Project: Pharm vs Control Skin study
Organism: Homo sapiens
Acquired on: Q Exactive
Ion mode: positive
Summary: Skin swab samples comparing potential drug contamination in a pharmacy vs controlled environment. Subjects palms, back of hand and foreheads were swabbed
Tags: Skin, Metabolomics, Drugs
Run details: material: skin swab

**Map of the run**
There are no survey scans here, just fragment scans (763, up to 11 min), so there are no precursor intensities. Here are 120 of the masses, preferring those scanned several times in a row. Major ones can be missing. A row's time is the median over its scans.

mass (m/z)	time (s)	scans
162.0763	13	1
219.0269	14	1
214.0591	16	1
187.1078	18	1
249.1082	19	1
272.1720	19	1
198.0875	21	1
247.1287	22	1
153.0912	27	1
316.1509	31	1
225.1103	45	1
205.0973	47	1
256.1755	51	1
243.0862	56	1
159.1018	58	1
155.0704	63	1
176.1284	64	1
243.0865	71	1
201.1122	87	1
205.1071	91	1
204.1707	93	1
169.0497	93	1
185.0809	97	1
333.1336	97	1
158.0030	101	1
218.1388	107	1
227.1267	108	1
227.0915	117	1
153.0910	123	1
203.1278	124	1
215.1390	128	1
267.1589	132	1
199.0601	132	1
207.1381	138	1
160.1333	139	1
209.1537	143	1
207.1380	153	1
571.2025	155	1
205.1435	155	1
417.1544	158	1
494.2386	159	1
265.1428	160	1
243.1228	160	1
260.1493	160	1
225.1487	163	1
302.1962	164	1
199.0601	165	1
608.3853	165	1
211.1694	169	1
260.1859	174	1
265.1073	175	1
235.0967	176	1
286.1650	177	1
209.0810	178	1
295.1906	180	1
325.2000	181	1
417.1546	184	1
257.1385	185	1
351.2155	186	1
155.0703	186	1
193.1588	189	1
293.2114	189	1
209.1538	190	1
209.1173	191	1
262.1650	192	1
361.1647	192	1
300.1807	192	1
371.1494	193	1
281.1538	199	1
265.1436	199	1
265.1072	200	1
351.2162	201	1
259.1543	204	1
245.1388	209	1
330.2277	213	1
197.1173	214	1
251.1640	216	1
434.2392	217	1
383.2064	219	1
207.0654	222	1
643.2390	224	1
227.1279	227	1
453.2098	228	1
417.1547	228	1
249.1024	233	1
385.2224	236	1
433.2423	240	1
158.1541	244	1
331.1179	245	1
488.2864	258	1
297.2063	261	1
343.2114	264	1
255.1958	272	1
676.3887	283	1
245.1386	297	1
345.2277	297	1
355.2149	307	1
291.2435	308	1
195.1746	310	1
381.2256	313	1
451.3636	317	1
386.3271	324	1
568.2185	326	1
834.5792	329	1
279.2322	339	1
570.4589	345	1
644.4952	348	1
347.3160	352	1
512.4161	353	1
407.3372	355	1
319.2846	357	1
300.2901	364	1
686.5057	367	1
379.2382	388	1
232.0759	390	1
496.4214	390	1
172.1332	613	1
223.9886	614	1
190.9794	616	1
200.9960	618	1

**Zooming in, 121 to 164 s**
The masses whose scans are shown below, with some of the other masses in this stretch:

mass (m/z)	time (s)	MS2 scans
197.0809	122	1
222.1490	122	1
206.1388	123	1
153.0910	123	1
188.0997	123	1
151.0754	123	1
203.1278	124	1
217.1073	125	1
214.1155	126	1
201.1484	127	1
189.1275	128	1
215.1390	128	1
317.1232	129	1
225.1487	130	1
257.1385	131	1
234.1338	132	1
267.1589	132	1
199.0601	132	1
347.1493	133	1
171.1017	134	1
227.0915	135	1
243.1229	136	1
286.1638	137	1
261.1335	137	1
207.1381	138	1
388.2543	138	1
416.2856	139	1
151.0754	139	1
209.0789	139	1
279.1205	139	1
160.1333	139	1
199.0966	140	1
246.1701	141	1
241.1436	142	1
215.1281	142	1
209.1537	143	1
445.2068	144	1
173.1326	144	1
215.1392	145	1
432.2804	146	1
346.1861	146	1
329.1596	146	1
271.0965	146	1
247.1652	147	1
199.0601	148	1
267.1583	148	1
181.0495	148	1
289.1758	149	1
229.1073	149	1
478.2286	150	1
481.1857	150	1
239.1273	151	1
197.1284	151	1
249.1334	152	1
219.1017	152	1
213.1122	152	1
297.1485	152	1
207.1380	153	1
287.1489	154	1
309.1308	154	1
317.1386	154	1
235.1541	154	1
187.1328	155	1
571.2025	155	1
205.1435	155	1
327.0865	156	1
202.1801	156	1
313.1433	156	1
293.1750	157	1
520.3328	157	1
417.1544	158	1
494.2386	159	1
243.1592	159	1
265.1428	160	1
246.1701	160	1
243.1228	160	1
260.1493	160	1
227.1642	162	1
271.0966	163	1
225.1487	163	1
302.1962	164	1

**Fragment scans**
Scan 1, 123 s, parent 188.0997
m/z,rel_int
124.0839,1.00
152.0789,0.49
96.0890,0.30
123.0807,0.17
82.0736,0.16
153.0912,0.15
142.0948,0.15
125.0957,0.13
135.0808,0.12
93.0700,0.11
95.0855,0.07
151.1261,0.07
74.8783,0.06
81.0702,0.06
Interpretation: Tentative composition C9H15O4+. The selected precursor is its M+1 isotope peak.

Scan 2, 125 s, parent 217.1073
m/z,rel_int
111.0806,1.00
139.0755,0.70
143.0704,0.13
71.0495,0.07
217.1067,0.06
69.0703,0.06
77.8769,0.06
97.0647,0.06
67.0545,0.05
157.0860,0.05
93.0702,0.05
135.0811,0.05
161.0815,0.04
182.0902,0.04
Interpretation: Tentative composition C10H17O5+.
Peak assignments: 67.0545: C5H7+; 69.0703: C5H9+; 71.0495: C4H7O+; 93.0702: C7H9+; 97.0647: C6H9O+; 111.0806: C7H11O+; 135.0811: C9H11O+; 139.0755: C8H11O2+ (C2H6O3 lost); 143.0704: C7H11O3+ (C3H6O2 lost); 157.0860: C8H13O3+ (C2H4O2 lost); 161.0815: C7H13O4+ (C3H4O lost); 217.1067: C10H17O5+ precursor

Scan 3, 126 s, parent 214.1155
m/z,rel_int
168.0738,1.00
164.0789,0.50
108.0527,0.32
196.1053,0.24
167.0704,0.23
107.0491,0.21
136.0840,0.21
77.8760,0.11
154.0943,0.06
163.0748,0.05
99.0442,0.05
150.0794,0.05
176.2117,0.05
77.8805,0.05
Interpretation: Composition C11H17O4+; not identified further. The selected precursor is its M+1 isotope peak.

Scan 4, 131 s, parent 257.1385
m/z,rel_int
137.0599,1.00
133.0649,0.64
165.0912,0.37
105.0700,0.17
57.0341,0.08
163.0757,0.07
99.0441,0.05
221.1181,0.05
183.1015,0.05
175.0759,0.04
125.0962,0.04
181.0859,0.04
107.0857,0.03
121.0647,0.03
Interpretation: Tentatively 2-[4-(3-Hydroxypropyl)-2-methoxyphenoxy]-1,3-propanediol, COc1cc(CCCO)ccc1OC(CO)CO (C13H20O5, [M+H]+).
Possible structures for C13H20O5 [M+H]+ (probability): 2-[4-(3-Hydroxypropyl)-2-methoxyphenoxy]-1,3-propanediol, COc1cc(CCCO)ccc1OC(CO)CO (0.64); something else (0.36)
Peak assignments: 57.0341: C3H5O+; 99.0441: C5H7O2+; 105.0700: C8H9+; 133.0649: C9H9O+; 137.0599: C8H9O2+; 163.0757: C10H11O2+; 165.0912: C10H13O2+ (C3H8O3 lost); 183.1015: C10H15O3+ (C3H6O2 lost); 221.1181: C13H17O3+ (2 H2O lost)

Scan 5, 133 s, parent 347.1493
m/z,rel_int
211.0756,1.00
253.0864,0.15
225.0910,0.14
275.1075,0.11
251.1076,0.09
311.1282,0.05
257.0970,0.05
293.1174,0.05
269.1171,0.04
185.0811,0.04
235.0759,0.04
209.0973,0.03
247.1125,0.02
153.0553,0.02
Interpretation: [M+H]+ of C19H22O6; a weak lead is Oc1ccc2cc1-c1cc(ccc1O)CC(O)C(O)CC(O)C(O)C2 or something close to it.
Possible structures for C19H22O6 [M+H]+ (probability): Oc1ccc2cc1-c1cc(ccc1O)CC(O)C(O)CC(O)C(O)C2 (0.35); Oc1ccc2cc1-c1cc(ccc1O)CC(O)C(O)C(O)CC(O)C2 (0.11); something else (0.54)
Peak assignments: 211.0756: C14H11O2+; 225.0910: C15H13O2+; 251.1076: C17H15O2+; 253.0864: C16H13O3+; 257.0970: C19H13O+; 269.1171: C17H17O3+ (C2H6O3 lost); 275.1075: C19H15O2+; 293.1174: C19H17O3+ (3 H2O lost); 311.1282: C19H19O4+ (2 H2O lost)

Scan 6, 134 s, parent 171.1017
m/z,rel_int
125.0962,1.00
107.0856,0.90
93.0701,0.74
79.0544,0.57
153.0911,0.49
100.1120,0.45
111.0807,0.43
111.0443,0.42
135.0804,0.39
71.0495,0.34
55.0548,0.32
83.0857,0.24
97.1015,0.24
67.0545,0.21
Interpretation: Ion C9H15O3+, likely [M+H]+ of C9H14O3; structure open.
Peak assignments: 55.0548: C4H7+; 67.0545: C5H7+; 71.0495: C4H7O+; 79.0544: C6H7+ (C3H8O3 lost); 83.0857: C6H11+ (C3H4O3 lost); 93.0701: C7H9+ (C2H6O3 lost); 97.1015: C7H13+ (C2H2O3 lost); 107.0856: C8H11+ (CH2O2 + H2O lost); 111.0443: C6H7O2+ (C3H8O lost); 111.0807: C7H11O+ (C2H4O2 lost); 125.0962: C8H13O+ (CH2O2 lost); 135.0804: C9H11O+ (2 H2O lost); 153.0911: C9H13O2+ (H2O lost)

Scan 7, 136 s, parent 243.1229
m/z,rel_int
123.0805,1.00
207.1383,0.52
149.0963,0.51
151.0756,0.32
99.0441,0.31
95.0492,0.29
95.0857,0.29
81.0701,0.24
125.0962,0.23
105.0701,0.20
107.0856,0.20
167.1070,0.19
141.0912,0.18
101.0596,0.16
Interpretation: Ion C12H19O5+, likely [M+H]+ of C12H18O5; structure open.
Peak assignments: 81.0701: C6H9+; 95.0492: C6H7O+; 95.0857: C7H11+; 99.0441: C5H7O2+; 101.0596: C5H9O2+; 105.0701: C8H9+; 107.0856: C8H11+; 123.0805: C8H11O+; 125.0962: C8H13O+; 141.0912: C8H13O2+; 149.0963: C10H13O+ (C2H6O4 lost); 151.0756: C9H11O2+ (C3H8O3 lost); 167.1070: C10H15O2+ (C2H4O3 lost)

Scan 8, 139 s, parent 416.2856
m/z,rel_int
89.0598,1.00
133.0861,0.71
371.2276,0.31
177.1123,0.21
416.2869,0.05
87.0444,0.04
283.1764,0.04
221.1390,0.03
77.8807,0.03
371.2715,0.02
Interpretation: Ion C18H42NO9+, likely [M+NH4]+ of C18H38O9; structure open. Likely class: Organooxygen compounds.
Possible structures for C18H38O9 [M+NH4]+ (probability): 3,6,9,12,15,18,21,24-octaoxahexacosan-1-ol, CCOCCOCCOCCOCCOCCOCCOCCOCCO (0.41); something else (0.59)
Peak assignments: 87.0444: C4H7O2+; 89.0598: C4H9O2+; 133.0861: C6H13O3+; 177.1123: C8H17O4+; 371.2276: C16H35O9+ (C2H7N lost); 416.2869: C18H42NO9+ precursor

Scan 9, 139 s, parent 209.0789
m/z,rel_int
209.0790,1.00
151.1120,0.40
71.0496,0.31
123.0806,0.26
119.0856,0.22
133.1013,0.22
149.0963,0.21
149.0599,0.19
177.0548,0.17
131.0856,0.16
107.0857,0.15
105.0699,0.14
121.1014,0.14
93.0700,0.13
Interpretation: Ion C9H14NaO4+, likely [M+Na]+ of C9H14O4; structure open. This ion alone may not settle the call.
Peak assignments: 71.0496: C4H7O+; 93.0700: C7H9+; 105.0699: C8H9+; 107.0857: C8H11+; 123.0806: C8H11O+ (CH3NaO3 lost); 149.0599: C9H9O2+; 209.0790: C9H14NaO4+ precursor

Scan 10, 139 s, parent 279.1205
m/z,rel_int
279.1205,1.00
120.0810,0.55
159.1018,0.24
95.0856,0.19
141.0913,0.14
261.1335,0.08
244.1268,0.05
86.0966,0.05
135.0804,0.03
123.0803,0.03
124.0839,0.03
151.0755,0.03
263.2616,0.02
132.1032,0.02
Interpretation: Small ions: 159.1018 C8H15O3+, 151.0755 C9H11O2+, 141.0913 C8H13O2+, 135.0804 C9H11O+, 123.0803 C8H11O+, 120.0810 C8H10N+, 95.0856 C7H11+, 86.0966 C5H12N+. Often a marker: 120.0810 (phenylalanine immonium); isomers are possible. No confident formula. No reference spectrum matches.

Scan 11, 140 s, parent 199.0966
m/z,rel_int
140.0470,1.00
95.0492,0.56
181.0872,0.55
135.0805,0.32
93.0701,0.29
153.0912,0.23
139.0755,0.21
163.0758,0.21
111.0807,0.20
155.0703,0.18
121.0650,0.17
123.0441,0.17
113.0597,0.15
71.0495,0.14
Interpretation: Ion C10H15O4+, likely [M+H]+ of C10H14O4; structure open.
Peak assignments: 71.0495: C4H7O+; 93.0701: C7H9+; 95.0492: C6H7O+; 111.0807: C7H11O+ (C3H4O3 lost); 113.0597: C6H9O2+ (C4H6O2 lost); 121.0650: C8H9O+ (C2H6O3 lost); 123.0441: C7H7O2+ (C3H8O2 lost); 135.0805: C9H11O+ (CH2O2 + H2O lost); 139.0755: C8H11O2+ (C2H4O2 lost); 140.0470: C7H8O3+•; 153.0912: C9H13O2+ (CH2O2 lost); 155.0703: C8H11O3+ (C2H4O lost); 163.0758: C10H11O2+ (2 H2O lost)

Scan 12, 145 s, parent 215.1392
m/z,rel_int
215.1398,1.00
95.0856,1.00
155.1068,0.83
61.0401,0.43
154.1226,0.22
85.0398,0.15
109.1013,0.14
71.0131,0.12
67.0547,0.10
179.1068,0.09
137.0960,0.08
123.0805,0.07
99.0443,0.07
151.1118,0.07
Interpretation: Tentatively Dethiobiotin, CC1NC(=O)NC1CCCCCC(=O)O (C10H18N2O3, [M+H]+).
Possible structures for C10H18N2O3 [M+H]+ (probability): Dethiobiotin, CC1NC(=O)NC1CCCCCC(=O)O (0.58); something else (0.42)
Peak assignments: 67.0547: C5H7+; 71.0131: C3H3O2+; 85.0398: C3H5N2O+; 95.0856: C7H11+; 99.0443: C5H7O2+; 109.1013: C8H13+; 123.0805: C8H11O+ (C2H8N2O2 lost); 137.0960: C9H13O+ (CH6N2O2 lost); 154.1226: C9H16NO+ (CH3NO2 lost); 155.1068: C9H15O2+ (CH4N2O lost); 215.1398: C10H19N2O3+ precursor

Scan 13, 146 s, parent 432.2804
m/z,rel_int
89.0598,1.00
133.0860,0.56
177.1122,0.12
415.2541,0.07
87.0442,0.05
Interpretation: [M+NH4]+ of C18H38O10, probably Nonaethylene glycol, OCCOCCOCCOCCOCCOCCOCCOCCOCCO.
Possible structures for C18H38O10 [M+NH4]+ (probability): Nonaethylene glycol, OCCOCCOCCOCCOCCOCCOCCOCCOCCO (0.88); something else (0.12)
Peak assignments: 87.0442: C4H7O2+; 89.0598: C4H9O2+ (piece *CCOCCO); 133.0860: C6H13O3+ (piece *CCOCCOCCO); 177.1122: C8H17O4+ (piece *CCOCCOCCOCCO); 415.2541: C18H39O10+ (NH3 lost)

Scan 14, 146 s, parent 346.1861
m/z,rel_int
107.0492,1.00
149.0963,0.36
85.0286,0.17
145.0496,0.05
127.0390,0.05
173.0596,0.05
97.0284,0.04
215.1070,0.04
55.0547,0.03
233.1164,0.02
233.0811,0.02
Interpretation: [M+NH4]+ of C16H24O7; probably Rhododendrin, CC(CCc1ccc(O)cc1)OC1OC(CO)C(O)C(O)C1O or a near isomer. Likely class: Fatty Acyls.
Peak assignments: 85.0286: C4H5O2+; 107.0492: C7H7O+; 127.0390: C6H7O3+; 145.0496: C6H9O4+; 149.0963: C10H13O+; 173.0596: C11H9O2+

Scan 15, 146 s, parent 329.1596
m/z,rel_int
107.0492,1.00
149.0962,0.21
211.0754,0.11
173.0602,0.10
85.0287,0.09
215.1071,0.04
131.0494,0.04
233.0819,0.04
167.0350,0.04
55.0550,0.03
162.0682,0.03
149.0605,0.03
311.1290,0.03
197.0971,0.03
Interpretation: Appears at about the same time as scan 14, and together they fit one molecule, C16H24O7, as [M+NH4]+ there and [M+H]+ here. [M+H]+ of C16H24O7; a weak lead is Rhododendrin, CC(CCc1ccc(O)cc1)OC1OC(CO)C(O)C(O)C1O or something close to it.
Possible structures for C16H24O7 [M+H]+ (probability): Rhododendrin, CC(CCc1ccc(O)cc1)OC1OC(CO)C(O)C(O)C1O (0.38); CC(O)CCc1ccc(OC2OC(CO)C(O)C(O)C2O)cc1 (0.06); something else (0.56)
Peak assignments: 85.0287: C4H5O2+; 107.0492: C7H7O+; 131.0494: C9H7O+; 149.0962: C10H13O+; 173.0602: C11H9O2+; 211.0754: C14H11O2+; 215.1071: C14H15O2+

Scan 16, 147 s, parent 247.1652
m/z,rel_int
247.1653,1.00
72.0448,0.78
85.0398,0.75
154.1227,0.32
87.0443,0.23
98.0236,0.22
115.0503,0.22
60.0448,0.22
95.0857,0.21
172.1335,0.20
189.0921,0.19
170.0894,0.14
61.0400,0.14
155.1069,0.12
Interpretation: Losses from the precursor: C2H5NO2 to 172.1335. Small ions: 172.1335 C9H18NO2+, 155.1069 C9H15O2+, 154.1227 C9H16NO+, 115.0503 C4H7N2O2+, 95.0857 C7H11+, 87.0443 C4H7O2+, 85.0398 C3H5N2O+, 72.0448 C3H6NO+, 60.0448 C2H6NO+. Formula candidates: C11H23N2O4+ 0.45. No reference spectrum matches.

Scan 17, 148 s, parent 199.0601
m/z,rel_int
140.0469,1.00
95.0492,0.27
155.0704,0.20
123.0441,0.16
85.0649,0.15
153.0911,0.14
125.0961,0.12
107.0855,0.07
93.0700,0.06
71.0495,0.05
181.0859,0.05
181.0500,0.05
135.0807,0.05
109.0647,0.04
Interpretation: Formula C9H10O5, ion [M+H]+. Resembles Syringic acid (OC(=O)c1cc(OC)c(O)c(OC)c1) but not peak for peak; possibly an isomer.
Peak assignments: 95.0492: C6H7O+; 123.0441: C7H7O2+ (C2H4O3 lost); 140.0469: C7H8O3+•; 155.0704: C8H11O3+ (CO2 lost); 181.0500: C9H9O4+ (H2O lost)

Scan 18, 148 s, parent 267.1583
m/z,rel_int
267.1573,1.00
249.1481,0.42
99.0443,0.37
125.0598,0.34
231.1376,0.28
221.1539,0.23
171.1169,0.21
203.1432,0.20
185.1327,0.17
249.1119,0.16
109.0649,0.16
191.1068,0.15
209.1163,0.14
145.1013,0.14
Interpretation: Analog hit: artemisinin | CC1CCC2C(C)C(=O)OC3OC4(C)CCC1C32OO4 | [M+H-H2O]+ | delta +2.0157 | +H2. Ion formula C15H23O4+. Treat the relationship as a lead only.
Peak assignments: 99.0443: C5H7O2+; 109.0649: C7H9O+; 125.0598: C7H9O2+; 145.1013: C11H13+; 185.1327: C14H17+; 191.1068: C12H15O2+ (C3H8O2 lost); 203.1432: C14H19O+ (CH2O2 + H2O lost); 221.1539: C14H21O2+ (CH2O2 lost); 231.1376: C15H19O2+ (2 H2O lost); 249.1481: C15H21O3+ (H2O lost); 267.1573: C15H23O4+ precursor

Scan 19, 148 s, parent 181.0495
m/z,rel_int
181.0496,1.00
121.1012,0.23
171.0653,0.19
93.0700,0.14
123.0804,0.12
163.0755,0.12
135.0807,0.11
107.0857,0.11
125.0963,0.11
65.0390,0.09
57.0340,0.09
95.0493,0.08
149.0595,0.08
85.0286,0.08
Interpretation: Comes out with scan 17, and together they fit one molecule, C9H10O5, as [M+H]+ there and [M+H-H2O]+ here. The ion is then C9H9O4+.

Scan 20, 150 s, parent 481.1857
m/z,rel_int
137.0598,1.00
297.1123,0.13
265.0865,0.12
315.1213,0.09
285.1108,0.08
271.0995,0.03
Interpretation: Tentative composition C27H29O8+.
Peak assignments: 137.0598: C8H9O2+; 265.0865: C17H13O3+; 297.1123: C18H17O4+

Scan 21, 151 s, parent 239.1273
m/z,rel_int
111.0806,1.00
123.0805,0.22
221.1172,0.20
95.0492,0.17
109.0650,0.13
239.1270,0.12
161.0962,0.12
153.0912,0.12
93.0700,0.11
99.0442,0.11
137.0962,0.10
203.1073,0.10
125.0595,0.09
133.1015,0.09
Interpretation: Tentative composition C13H19O4+. This scan alone may not settle the call.
Peak assignments: 93.0700: C7H9+; 95.0492: C6H7O+; 99.0442: C5H7O2+; 109.0650: C7H9O+; 111.0806: C7H11O+; 123.0805: C8H11O+; 125.0595: C7H9O2+; 133.1015: C10H13+; 137.0962: C9H13O+; 153.0912: C9H13O2+ (C4H6O2 lost); 161.0962: C11H13O+ (C2H6O3 lost); 203.1073: C13H15O2+ (2 H2O lost); 221.1172: C13H17O3+ (H2O lost); 239.1270: C13H19O4+ precursor

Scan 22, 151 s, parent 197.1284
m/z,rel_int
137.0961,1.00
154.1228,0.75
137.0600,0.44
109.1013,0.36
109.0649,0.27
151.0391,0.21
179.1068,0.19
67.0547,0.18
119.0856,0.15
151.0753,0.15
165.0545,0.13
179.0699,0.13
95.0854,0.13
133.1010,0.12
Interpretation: Tentative composition C10H17N2O2+.
Peak assignments: 67.0547: C5H7+; 95.0854: C7H11+; 109.0649: C7H9O+ (C3H8N2O lost); 109.1013: C8H13+ (C2H4N2O2 lost); 119.0856: C9H11+ (CH6N2O2 lost); 137.0600: C8H9O2+ (C2H8N2 lost); 137.0961: C9H13O+ (CH4N2O lost); 151.0753: C9H11O2+ (CH6N2 lost); 154.1228: C9H16NO+ (HNCO lost)

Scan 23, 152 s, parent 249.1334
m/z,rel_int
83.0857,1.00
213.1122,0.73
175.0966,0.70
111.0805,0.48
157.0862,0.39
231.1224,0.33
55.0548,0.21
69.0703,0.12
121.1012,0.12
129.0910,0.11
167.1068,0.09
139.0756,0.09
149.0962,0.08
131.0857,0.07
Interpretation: A weak lead: MG 8:1;O2, C11H20O6, [M+H]+.
Peak assignments: 55.0548: C4H7+; 69.0703: C5H9+; 83.0857: C6H11+; 111.0805: C7H11O+; 121.1012: C9H13+; 129.0910: C7H13O2+; 131.0857: C10H11+; 139.0756: C8H11O2+; 149.0962: C10H13O+; 157.0862: C8H13O3+ (C3H8O3 lost); 167.1068: C10H15O2+; 175.0966: C8H15O4+ (C3H6O2 lost); 213.1122: C11H17O4+ (2 H2O lost); 231.1224: C11H19O5+ (H2O lost)

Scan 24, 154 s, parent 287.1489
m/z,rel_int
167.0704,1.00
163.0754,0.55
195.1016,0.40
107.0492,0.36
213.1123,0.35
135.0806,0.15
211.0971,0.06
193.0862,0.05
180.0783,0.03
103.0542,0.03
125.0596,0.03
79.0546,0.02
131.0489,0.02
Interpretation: Tentatively COc1cc(CCCO)cc(OC)c1OC(CO)CO (C14H22O6, [M+H]+). Likely class: Benzene and substituted derivatives.
Possible structures for C14H22O6 [M+H]+ (probability): COc1cc(CCCO)cc(OC)c1OC(CO)CO (0.68); something else (0.32)
Peak assignments: 107.0492: C7H7O+; 135.0806: C9H11O+; 167.0704: C9H11O3+; 193.0862: C11H13O3+; 195.1016: C11H15O3+ (C3H8O3 lost); 211.0971: C11H15O4+ (C3H8O2 lost); 213.1123: C11H17O4+ (C3H6O2 lost)

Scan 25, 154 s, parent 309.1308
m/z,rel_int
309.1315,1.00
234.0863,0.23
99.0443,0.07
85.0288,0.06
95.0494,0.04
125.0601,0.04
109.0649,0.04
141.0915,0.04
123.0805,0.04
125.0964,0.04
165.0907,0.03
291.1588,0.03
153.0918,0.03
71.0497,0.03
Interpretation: Comes out with scan 24, and the two masses fit one molecule, C14H22O6, as [M+H]+ there and [M+Na]+ here. That would make the ion C14H22NaO6+.
Possible structures for C14H22O6 [M+Na]+ (probability): COc1cc(CCCO)cc(OC)c1OC(CO)CO (0.46); something else (0.54)
Peak assignments: 71.0497: C4H7O+; 85.0288: C4H5O2+; 95.0494: C6H7O+; 99.0443: C5H7O2+; 109.0649: C7H9O+; 123.0805: C8H11O+; 125.0601: C7H9O2+; 125.0964: C8H13O+; 141.0915: C8H13O2+; 153.0918: C9H13O2+; 165.0907: C10H13O2+; 234.0863: C11H15NaO4+•; 309.1315: C14H22NaO6+ precursor

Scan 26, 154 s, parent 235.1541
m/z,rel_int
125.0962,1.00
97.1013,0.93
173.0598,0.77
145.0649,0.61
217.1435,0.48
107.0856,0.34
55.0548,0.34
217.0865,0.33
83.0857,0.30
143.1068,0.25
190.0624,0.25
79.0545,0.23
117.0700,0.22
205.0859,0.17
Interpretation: A weak lead: MG 8:0;O, C11H22O5, [M+H]+.
Peak assignments: 55.0548: C4H7+; 79.0545: C6H7+; 83.0857: C6H11+; 97.1013: C7H13+; 107.0856: C8H11+; 117.0700: C9H9+; 125.0962: C8H13O+; 143.1068: C8H15O2+ (C3H8O3 lost); 217.1435: C11H21O4+ (H2O lost)

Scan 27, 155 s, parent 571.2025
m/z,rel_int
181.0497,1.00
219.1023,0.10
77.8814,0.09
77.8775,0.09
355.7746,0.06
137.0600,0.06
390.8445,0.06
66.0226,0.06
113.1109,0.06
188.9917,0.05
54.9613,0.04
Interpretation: Tentative composition C26H35O14+.
Peak assignments: 137.0600: C8H9O2+; 181.0497: C9H9O4+; 219.1023: C13H15O3+

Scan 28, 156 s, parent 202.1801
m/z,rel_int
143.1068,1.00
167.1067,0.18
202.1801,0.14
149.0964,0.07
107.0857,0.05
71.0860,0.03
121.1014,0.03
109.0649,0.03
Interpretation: [M]+ of C11H24NO2, probably Hexanoylcholine, CCCCCC(=O)OCC[N+](C)(C)C.
Possible structures for C11H24NO2 [M]+ (probability): Hexanoylcholine, CCCCCC(=O)OCC[N+](C)(C)C (0.72); something else (0.28)
Peak assignments: 107.0857: C8H11+; 143.1068: C8H15O2+ (piece *CCOC(=O)CCCCC); 202.1801: C11H24NO2+ precursor

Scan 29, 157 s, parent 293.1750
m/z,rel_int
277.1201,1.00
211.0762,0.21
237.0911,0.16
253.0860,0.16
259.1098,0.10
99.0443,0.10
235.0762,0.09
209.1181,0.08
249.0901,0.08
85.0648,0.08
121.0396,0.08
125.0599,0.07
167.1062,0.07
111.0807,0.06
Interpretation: Tentative composition C17H25O4+. This spectrum alone may not be enough to confirm it. Much of the strong signal is not assigned to this ion.

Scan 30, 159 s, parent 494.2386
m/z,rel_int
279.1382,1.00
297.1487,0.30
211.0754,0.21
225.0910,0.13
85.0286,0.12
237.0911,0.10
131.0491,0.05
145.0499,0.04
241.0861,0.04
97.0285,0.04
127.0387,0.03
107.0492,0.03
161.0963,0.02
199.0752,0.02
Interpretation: Ion C25H36NO9+, likely [M+NH4]+ of C25H32O9; structure open. Much of the strong signal is not assigned to this ion.

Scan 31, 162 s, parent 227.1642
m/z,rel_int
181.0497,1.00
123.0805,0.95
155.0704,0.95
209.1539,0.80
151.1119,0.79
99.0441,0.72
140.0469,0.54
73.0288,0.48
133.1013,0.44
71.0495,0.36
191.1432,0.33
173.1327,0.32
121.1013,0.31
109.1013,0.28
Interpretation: Ion C13H23O3+, likely [M+H]+ of C13H22O3; structure open.
Peak assignments: 71.0495: C4H7O+; 73.0288: C3H5O2+; 99.0441: C5H7O2+; 109.1013: C8H13+; 121.1013: C9H13+; 123.0805: C8H11O+; 133.1013: C10H13+; 151.1119: C10H15O+ (C3H8O2 lost); 155.0704: C8H11O3+ (C5H12 lost); 173.1327: C13H17+ (3 H2O lost); 191.1432: C13H19O+ (2 H2O lost); 209.1539: C13H21O2+ (H2O lost)

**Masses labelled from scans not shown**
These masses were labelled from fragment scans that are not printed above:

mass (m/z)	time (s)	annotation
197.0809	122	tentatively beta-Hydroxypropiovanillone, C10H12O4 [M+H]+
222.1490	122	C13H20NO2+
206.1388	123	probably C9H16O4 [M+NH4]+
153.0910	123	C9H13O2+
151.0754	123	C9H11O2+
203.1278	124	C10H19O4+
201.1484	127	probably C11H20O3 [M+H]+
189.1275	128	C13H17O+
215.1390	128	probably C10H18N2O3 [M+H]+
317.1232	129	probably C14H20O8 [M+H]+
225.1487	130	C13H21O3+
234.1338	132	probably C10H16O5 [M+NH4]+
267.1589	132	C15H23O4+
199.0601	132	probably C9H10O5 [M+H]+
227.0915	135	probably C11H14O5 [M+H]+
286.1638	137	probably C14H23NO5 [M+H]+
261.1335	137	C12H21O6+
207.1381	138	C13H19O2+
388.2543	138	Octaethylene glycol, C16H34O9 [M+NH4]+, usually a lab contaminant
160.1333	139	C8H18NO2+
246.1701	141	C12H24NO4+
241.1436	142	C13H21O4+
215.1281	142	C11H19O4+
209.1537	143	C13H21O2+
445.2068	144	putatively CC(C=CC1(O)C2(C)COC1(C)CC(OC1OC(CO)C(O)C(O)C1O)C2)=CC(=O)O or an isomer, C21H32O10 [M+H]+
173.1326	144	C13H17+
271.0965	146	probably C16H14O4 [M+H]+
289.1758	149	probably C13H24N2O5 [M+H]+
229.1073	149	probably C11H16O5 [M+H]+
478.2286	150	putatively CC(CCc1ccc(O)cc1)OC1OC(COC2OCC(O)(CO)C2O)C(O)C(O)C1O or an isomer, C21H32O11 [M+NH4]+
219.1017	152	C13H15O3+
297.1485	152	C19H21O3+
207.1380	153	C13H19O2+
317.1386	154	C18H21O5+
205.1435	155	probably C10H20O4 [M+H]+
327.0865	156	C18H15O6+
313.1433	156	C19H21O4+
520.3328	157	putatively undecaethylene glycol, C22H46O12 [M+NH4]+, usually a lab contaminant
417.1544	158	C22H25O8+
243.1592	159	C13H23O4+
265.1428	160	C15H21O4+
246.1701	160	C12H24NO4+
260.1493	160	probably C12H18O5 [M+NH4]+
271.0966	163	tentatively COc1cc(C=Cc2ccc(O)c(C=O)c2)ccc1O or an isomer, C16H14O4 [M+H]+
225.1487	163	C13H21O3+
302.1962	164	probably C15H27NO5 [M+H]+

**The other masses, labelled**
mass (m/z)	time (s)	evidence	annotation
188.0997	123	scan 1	perhaps an isotope peak of C9H15O4+
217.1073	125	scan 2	tentatively C10H17O5+
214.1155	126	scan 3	perhaps an isotope peak of C11H17O4+
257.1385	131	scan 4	tentatively 2-[4-(3-Hydroxypropyl)-2-methoxyphenoxy]-1,3-propanediol, C13H20O5 [M+H]+
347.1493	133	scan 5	tentatively Oc1ccc2cc1-c1cc(ccc1O)CC(O)C(O)CC(O)C(O)C2 or an isomer, C19H22O6 [M+H]+
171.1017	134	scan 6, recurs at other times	probably C9H14O3 [M+H]+ (perhaps background, or a peak's tail)
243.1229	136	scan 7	probably C12H18O5 [M+H]+
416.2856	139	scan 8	probably C18H38O9 [M+NH4]+
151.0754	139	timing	probably [M+H-2H2O]+ of the molecule that gives 209.0789 (C9H14O4)
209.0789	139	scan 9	probably C9H14O4 [M+Na]+
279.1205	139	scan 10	unlabelled
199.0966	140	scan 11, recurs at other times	probably C10H14O4 [M+H]+ (perhaps background, or a peak's tail)
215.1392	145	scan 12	tentatively Dethiobiotin, C10H18N2O3 [M+H]+
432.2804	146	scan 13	likely Nonaethylene glycol, C18H38O10 [M+NH4]+, usually a lab contaminant
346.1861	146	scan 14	likely Rhododendrin or an isomer, C16H24O7 [M+NH4]+
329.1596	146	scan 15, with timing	probably [M+H]+ of the molecule that gives 346.1861 (likely Rhododendrin or an isomer)
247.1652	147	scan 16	unlabelled
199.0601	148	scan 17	tentatively Syringic acid or an isomer, C9H10O5 [M+H]+
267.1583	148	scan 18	C15H23O4+
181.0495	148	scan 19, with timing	probably [M+H-H2O]+ of the molecule that gives 199.0601 (tentatively Syringic acid or an isomer)
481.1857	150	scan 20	tentatively C27H29O8+
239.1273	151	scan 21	tentatively C13H19O4+
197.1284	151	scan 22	tentatively C10H17N2O2+
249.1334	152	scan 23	tentatively MG 8:1;O2, C11H20O6 [M+H]+
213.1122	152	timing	probably [M+H-2H2O]+ of the molecule that gives 249.1334 (tentatively MG 8:1;O2)
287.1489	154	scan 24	tentatively COc1cc(CCCO)cc(OC)c1OC(CO)CO, C14H22O6 [M+H]+
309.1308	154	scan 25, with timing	probably [M+Na]+ of the molecule that gives 287.1489 (tentatively COc1cc(CCCO)cc(OC)c1OC(CO)CO)
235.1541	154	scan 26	tentatively MG 8:0;O, C11H22O5 [M+H]+
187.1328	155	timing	probably [M+H-H2O]+ of the molecule that gives 205.1435 (C10H20O4)
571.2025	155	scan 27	tentatively C26H35O14+
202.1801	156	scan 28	likely Hexanoylcholine, C11H24NO2 [M]+
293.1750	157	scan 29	tentatively C17H25O4+ (the spectrum may be mixed)
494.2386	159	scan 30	probably C25H32O9 [M+NH4]+ (the spectrum may be mixed)
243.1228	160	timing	probably [M+H]+ of the molecule that gives 260.1493 (C12H18O5)
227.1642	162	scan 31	probably C13H22O3 [M+H]+

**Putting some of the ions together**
- At 139 s, 2 masses probably come from one molecule, C9H14O4: 209.0789 [M+Na]+ and 151.0754 [M+H-2H2O]+.
- At 146 s, 2 masses probably come from one molecule, likely Rhododendrin or an isomer (C16H24O7): 346.1861 [M+NH4]+ and 329.1596 [M+H]+.
- At 148 s, 2 masses probably come from one molecule, tentatively Syringic acid or an isomer (C9H10O5): 199.0601 [M+H]+ and 181.0495 [M+H-H2O]+.
- At 152 s, 2 masses probably come from one molecule, tentatively MG 8:1;O2 (C11H20O6): 249.1334 [M+H]+ and 213.1122 [M+H-2H2O]+.
- At 154 s, 2 masses probably come from one molecule, tentatively COc1cc(CCCO)cc(OC)c1OC(CO)CO (C14H22O6): 287.1489 [M+H]+ and 309.1308 [M+Na]+.
- At 155 s, 2 masses probably come from one molecule, C10H20O4: 205.1435 [M+H]+ and 187.1328 [M+H-H2O]+.
- At 160 s, 2 masses probably come from one molecule, C12H18O5: 260.1493 [M+NH4]+ and 243.1228 [M+H]+.